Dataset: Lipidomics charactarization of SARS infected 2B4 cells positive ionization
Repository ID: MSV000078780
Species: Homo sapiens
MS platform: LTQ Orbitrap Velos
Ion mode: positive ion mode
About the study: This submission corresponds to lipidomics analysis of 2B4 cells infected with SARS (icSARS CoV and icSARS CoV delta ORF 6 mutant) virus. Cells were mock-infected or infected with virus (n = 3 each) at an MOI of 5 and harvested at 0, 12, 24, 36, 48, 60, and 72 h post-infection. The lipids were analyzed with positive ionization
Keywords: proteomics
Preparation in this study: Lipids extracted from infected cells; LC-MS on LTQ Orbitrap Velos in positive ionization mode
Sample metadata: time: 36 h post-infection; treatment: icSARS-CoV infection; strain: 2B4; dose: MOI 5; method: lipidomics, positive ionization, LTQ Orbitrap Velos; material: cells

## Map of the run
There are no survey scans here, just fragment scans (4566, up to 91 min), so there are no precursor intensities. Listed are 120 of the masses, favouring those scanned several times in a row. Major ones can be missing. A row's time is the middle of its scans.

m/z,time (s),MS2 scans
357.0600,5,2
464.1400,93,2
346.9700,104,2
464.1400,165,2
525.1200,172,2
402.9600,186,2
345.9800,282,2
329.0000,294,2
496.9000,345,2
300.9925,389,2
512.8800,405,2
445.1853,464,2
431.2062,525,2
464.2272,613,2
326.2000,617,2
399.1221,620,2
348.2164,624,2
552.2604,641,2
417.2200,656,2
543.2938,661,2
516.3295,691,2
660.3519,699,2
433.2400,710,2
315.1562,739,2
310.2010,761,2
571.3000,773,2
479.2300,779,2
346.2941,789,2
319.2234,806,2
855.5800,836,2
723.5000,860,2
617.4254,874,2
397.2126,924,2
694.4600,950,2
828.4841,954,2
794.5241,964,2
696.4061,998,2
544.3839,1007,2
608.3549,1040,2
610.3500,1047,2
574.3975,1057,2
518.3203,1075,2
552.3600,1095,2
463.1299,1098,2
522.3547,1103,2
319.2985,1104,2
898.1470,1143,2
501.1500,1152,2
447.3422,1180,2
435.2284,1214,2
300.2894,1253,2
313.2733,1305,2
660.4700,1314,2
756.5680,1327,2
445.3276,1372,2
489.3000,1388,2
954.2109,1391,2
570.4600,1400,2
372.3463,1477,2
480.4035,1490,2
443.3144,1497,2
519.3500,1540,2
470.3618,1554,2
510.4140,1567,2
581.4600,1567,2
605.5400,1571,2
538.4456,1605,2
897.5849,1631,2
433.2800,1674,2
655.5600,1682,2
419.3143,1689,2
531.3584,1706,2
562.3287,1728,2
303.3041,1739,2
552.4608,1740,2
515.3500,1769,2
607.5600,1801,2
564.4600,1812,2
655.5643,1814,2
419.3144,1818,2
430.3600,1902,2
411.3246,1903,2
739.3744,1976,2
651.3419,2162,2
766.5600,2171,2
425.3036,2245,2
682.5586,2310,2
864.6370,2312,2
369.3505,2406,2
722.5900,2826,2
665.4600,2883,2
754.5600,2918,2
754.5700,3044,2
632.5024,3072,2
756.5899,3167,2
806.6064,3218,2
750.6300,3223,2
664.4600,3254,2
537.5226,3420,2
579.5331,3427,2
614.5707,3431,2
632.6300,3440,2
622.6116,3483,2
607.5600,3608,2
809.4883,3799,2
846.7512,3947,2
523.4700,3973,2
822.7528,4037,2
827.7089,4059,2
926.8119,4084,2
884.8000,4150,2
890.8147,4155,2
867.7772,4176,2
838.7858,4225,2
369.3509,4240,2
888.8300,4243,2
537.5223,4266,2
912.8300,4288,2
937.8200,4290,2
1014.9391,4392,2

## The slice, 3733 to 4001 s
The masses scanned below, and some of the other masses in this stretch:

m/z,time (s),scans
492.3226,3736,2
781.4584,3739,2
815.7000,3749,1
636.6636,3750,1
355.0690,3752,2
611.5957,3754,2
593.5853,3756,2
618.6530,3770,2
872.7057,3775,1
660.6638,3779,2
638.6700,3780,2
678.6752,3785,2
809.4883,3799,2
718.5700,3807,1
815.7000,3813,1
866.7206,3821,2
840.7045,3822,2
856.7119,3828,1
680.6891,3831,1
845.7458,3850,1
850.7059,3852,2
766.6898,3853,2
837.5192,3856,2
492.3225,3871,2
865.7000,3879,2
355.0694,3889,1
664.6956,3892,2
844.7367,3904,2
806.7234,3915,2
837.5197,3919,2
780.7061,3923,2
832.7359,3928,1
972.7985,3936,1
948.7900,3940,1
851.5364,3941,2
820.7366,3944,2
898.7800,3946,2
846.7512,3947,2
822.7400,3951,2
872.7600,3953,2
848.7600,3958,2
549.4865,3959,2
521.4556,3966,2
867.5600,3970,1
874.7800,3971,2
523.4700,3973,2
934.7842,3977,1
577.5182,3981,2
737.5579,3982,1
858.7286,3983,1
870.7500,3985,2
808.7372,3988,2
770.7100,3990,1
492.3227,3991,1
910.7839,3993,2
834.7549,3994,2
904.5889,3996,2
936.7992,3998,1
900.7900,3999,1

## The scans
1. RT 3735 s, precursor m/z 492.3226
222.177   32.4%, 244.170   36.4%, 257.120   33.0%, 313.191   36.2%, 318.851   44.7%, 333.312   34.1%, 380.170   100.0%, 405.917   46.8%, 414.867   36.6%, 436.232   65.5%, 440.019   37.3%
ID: Tentative composition C28H47NO4P+. This ion alone may not settle the call.

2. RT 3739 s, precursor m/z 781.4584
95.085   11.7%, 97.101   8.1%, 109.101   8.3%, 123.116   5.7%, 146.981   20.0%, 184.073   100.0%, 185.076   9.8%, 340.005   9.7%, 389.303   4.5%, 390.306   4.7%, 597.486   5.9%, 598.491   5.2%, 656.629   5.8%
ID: Fragments with one fitting formula: 123.116 C9H15+, 109.101 C8H13+, 97.101 C7H13+, 95.085 C7H11+.

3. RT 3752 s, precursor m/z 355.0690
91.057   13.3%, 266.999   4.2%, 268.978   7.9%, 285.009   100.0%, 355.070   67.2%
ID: Likely siloxane background ion. Estimated probability 0.95.

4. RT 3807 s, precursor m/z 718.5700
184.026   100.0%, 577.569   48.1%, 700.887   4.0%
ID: Tentative composition C40H81NO7P+. This scan alone may not settle the call. Some main peaks are unassigned, so the spectrum may be mixed.

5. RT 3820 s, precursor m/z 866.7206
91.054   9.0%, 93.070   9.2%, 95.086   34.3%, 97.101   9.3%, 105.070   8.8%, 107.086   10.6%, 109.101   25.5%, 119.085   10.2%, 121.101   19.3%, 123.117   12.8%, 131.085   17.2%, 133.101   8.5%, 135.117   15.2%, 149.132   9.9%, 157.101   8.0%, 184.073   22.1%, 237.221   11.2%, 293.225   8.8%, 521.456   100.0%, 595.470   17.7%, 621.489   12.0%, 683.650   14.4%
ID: Lipid: TG 52:7 (C55H92O6, [M+NH4]+).
Assigned peaks: 683.650 C50H83+ loss of C5H13NO6; 621.489 C41H65O4+; 595.470 C39H63O4+; 521.456 C33H61O4+; 293.225 C22H29+; 237.221 C16H29O+; 157.101 C12H13+; 149.132 C11H17+; 135.117 C10H15+; 133.101 C10H13+; 131.085 C10H11+; 123.117 C9H15+; 121.101 C9H13+; 119.085 C9H11+; 109.101 C8H13+; 107.086 C8H11+; 105.070 C8H9+; 97.101 C7H13+; 95.086 C7H11+; 93.070 C7H9+; 91.054 C7H7+

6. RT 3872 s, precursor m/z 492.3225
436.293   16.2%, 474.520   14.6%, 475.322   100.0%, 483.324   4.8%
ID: The ion is C28H47NO4P+. This ion alone may not settle the call. Estimated probability 0.93.
Assigned peaks: 475.322 C28H46NO3P+•

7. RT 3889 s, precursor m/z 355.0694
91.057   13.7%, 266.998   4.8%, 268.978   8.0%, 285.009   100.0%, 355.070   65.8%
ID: Likely siloxane background ion. Estimated probability 0.95.

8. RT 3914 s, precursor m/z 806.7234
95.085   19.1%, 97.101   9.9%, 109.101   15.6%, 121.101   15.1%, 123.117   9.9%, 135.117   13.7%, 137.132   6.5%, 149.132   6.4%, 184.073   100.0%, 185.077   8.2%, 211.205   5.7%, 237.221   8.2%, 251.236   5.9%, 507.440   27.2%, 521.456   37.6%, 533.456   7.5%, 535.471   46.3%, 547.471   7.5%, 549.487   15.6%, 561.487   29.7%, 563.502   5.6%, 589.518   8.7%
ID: Level 3: TG 47:2 | C50H92O6 | [M+NH4]+.
Assigned peaks: 589.518 C38H69O4+; 563.502 C36H67O4+; 561.487 C36H65O4+; 549.487 C35H65O4+; 547.471 C35H63O4+; 535.471 C34H63O4+; 533.456 C34H61O4+; 521.456 C33H61O4+; 507.440 C32H59O4+; 251.236 C17H31O+; 237.221 C16H29O+; 211.205 C14H27O+; 149.132 C11H17+; 137.132 C10H17+; 135.117 C10H15+; 123.117 C9H15+; 121.101 C9H13+; 109.101 C8H13+; 97.101 C7H13+; 95.085 C7H11+

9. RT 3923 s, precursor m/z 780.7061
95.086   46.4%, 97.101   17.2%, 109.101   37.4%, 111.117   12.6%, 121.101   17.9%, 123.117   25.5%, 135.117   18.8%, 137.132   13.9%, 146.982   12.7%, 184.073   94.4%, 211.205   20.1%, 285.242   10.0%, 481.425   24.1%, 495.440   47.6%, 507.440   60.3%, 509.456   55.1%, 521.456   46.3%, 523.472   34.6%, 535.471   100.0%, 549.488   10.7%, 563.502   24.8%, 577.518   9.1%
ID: Level 3: TG 45:1 | C48H90O6 | [M+NH4]+.
Assigned peaks: 577.518 C37H69O4+; 563.502 C36H67O4+; 549.488 C35H65O4+; 535.471 C34H63O4+; 523.472 C33H63O4+; 521.456 C33H61O4+; 509.456 C32H61O4+; 507.440 C32H59O4+; 495.440 C31H59O4+; 481.425 C30H57O4+; 285.242 C17H33O3+; 211.205 C14H27O+; 137.132 C10H17+; 135.117 C10H15+; 123.117 C9H15+; 121.101 C9H13+; 111.117 C8H15+; 109.101 C8H13+; 97.101 C7H13+; 95.086 C7H11+

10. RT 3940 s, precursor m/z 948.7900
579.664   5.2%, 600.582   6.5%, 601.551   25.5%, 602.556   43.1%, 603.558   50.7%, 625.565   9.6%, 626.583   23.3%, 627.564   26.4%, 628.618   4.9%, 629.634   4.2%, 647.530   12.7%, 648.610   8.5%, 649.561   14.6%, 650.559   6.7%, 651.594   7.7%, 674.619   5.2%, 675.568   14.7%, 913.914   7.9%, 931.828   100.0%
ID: Tentative composition C61H104NO6+. What was isolated is the M+2 isotope of that ion.

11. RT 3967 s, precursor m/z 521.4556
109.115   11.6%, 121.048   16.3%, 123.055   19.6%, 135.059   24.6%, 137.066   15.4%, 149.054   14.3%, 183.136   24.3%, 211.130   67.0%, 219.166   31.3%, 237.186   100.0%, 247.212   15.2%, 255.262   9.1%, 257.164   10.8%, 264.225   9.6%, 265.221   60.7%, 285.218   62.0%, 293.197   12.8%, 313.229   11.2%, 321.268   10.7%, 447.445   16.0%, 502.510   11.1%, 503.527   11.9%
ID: The ion is C33H61O4+. This scan alone may not settle the call. Some main peaks are unassigned, so the spectrum may be mixed.

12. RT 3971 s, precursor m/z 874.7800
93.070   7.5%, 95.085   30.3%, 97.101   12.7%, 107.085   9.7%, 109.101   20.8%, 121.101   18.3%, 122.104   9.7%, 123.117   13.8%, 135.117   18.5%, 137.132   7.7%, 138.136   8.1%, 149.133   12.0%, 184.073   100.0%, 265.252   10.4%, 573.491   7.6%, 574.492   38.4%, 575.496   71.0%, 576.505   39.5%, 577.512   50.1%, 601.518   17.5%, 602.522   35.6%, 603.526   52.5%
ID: Fragments with one fitting formula: 149.133 C11H17+, 137.132 C10H17+, 135.117 C10H15+, 123.117 C9H15+, 121.101 C9H13+, 109.101 C8H13+, 107.085 C8H11+, 97.101 C7H13+, 95.085 C7H11+, 93.070 C7H9+.

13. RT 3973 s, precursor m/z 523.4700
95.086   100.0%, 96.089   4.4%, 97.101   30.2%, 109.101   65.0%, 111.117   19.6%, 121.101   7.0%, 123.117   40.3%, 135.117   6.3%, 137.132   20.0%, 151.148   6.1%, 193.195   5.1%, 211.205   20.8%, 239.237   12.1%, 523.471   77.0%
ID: Tentative composition C33H63O4+.
Assigned peaks: 523.471 C33H63O4+ (precursor); 239.237 C16H31O+; 211.205 C14H27O+; 193.195 C14H25+; 151.148 C11H19+; 137.132 C10H17+; 135.117 C10H15+; 123.117 C9H15+; 121.101 C9H13+; 111.117 C8H15+; 109.101 C8H13+; 97.101 C7H13+; 95.086 C7H11+

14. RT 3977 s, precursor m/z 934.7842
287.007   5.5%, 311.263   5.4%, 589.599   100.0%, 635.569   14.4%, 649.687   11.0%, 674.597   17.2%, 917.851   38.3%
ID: Tentative composition C60H104NO6+.

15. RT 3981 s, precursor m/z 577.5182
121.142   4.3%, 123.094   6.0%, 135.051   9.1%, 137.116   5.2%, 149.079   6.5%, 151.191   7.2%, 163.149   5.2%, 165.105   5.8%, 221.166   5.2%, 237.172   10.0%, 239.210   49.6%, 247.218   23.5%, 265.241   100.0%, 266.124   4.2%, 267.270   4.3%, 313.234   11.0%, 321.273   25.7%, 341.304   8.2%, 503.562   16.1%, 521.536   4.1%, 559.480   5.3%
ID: The ion is C37H69O4+. This scan alone may not settle the call. Some main peaks are unassigned, so the spectrum may be mixed.

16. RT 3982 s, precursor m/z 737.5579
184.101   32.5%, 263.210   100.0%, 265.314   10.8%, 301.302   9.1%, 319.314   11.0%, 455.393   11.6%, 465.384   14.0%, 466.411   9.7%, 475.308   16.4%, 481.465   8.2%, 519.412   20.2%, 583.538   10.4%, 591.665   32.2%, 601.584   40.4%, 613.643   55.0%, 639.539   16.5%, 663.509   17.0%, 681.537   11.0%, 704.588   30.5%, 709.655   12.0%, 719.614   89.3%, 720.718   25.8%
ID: Tentative composition C42H78N2O6P+. This scan alone may not settle the call.

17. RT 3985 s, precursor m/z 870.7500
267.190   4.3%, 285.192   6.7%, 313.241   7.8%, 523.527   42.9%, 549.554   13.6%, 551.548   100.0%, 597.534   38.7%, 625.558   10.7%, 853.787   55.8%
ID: The ion is C55H100NO6+. This scan alone may not settle the call.

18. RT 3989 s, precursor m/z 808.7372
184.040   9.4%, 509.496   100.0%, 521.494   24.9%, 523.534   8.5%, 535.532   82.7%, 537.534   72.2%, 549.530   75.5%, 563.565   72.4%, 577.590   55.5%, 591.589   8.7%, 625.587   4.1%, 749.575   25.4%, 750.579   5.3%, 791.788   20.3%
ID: Tentative composition C50H98NO6+.

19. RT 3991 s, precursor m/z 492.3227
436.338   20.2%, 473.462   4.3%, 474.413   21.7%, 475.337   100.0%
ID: Tentative composition C28H47NO4P+. This ion alone may not settle the call. Some main peaks are unassigned, so the spectrum may be mixed.

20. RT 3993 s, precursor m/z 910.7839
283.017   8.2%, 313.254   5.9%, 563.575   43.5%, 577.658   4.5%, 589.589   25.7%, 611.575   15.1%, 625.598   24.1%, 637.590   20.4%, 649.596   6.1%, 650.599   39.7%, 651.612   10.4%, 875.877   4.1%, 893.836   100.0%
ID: Tentative composition C58H104NO6+. Estimated probability 0.86.
Assigned peaks: 650.599 C45H78O2+•; 637.590 C44H77O2+; 611.575 C42H75O2+; 589.589 C40H77O2+; 563.575 C38H75O2+; 313.254 C22H33O+

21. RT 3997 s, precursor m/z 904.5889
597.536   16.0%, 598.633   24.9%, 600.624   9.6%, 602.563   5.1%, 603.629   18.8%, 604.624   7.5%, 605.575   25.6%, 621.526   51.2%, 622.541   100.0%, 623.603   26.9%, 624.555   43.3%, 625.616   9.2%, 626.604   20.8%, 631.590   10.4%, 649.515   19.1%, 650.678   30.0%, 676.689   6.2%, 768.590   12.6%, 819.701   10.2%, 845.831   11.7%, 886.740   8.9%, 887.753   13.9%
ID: Tentative composition C47H87NO13P+. Estimated probability 0.53.
Assigned peaks: 768.590 C44H83NO7P+ loss of C3H4O6; 649.515 C36H74O7P+; 626.604 C39H80NO4+; 624.555 C38H74NO5+; 622.541 C38H72NO5+; 621.526 C35H73O8+; 602.563 C36H77NO3P+

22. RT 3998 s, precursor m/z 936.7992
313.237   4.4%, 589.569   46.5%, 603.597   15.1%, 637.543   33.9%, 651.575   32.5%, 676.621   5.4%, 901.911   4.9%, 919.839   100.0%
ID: Tentative composition C60H106NO6+. Estimated probability 0.80. Likely class: Glycerolipids.
Assigned peaks: 676.621 C43H82NO4+; 637.543 C42H71NO3+•; 589.569 C43H73+; 313.237 C18H33O4+

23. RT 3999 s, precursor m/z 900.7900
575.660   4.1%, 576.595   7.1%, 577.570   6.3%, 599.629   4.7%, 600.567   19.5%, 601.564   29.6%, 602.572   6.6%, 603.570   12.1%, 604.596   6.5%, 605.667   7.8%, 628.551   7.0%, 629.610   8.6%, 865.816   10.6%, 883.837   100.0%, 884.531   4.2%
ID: Tentative composition C57H104NO6+. What was isolated is the M+2 isotope of that ion.

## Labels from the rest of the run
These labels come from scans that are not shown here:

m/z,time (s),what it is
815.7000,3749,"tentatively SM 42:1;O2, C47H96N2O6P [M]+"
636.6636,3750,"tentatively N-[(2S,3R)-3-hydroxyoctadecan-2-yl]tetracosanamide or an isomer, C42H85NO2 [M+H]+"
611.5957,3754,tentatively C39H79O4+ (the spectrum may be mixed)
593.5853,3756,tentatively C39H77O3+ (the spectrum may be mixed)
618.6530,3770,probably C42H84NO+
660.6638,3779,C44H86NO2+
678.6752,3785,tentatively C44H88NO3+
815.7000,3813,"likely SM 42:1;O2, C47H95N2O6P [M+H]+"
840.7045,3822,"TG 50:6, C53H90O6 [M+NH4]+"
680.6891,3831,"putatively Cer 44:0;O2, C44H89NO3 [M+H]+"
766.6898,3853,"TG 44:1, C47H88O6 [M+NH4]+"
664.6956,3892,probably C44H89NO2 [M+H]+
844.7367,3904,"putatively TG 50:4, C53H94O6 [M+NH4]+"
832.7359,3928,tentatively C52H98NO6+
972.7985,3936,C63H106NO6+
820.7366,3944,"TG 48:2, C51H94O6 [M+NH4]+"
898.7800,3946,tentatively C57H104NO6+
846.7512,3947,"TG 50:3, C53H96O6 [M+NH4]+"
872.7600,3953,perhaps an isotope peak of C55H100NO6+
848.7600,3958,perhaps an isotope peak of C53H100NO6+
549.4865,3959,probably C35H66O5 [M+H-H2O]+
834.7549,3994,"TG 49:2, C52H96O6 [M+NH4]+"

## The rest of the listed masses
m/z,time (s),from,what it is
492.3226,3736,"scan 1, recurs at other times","tentatively C28H47NO4P+ (perhaps background, or a peak's tail)"
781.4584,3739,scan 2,unknown
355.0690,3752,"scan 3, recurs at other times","probably a siloxane background ion (perhaps background, or a peak's tail)"
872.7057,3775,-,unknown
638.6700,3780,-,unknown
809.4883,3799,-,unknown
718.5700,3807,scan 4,tentatively C40H81NO7P+ (the spectrum may be mixed)
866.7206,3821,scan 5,"TG 52:7, C55H92O6 [M+NH4]+"
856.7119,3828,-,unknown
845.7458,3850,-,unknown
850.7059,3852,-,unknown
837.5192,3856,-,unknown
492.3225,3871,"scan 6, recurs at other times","probably C28H47NO4P+ (perhaps background, or a peak's tail)"
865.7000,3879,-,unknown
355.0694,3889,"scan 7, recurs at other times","probably a siloxane background ion (perhaps background, or a peak's tail)"
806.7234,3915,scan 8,"TG 47:2, C50H92O6 [M+NH4]+"
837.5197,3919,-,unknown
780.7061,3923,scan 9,"TG 45:1, C48H90O6 [M+NH4]+"
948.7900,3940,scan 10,perhaps an isotope peak of C61H104NO6+
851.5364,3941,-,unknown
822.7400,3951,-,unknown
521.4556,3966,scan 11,probably C33H61O4+ (the spectrum may be mixed)
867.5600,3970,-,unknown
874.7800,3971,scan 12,unknown
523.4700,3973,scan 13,tentatively C33H63O4+
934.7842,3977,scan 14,tentatively C60H104NO6+
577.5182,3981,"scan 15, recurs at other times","probably C37H69O4+ (the spectrum may be mixed) (perhaps background, or a peak's tail)"
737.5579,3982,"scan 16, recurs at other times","tentatively C42H78N2O6P+ (perhaps background, or a peak's tail)"
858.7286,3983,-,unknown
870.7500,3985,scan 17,probably C55H100NO6+
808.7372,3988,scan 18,tentatively C50H98NO6+
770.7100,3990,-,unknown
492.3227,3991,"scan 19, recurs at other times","tentatively C28H47NO4P+ (the spectrum may be mixed) (perhaps background, or a peak's tail)"
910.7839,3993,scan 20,tentatively C58H104NO6+
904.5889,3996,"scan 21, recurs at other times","tentatively C47H87NO13P+ (perhaps background, or a peak's tail)"
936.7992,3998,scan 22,tentatively C60H106NO6+
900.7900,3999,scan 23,perhaps an isotope peak of C57H104NO6+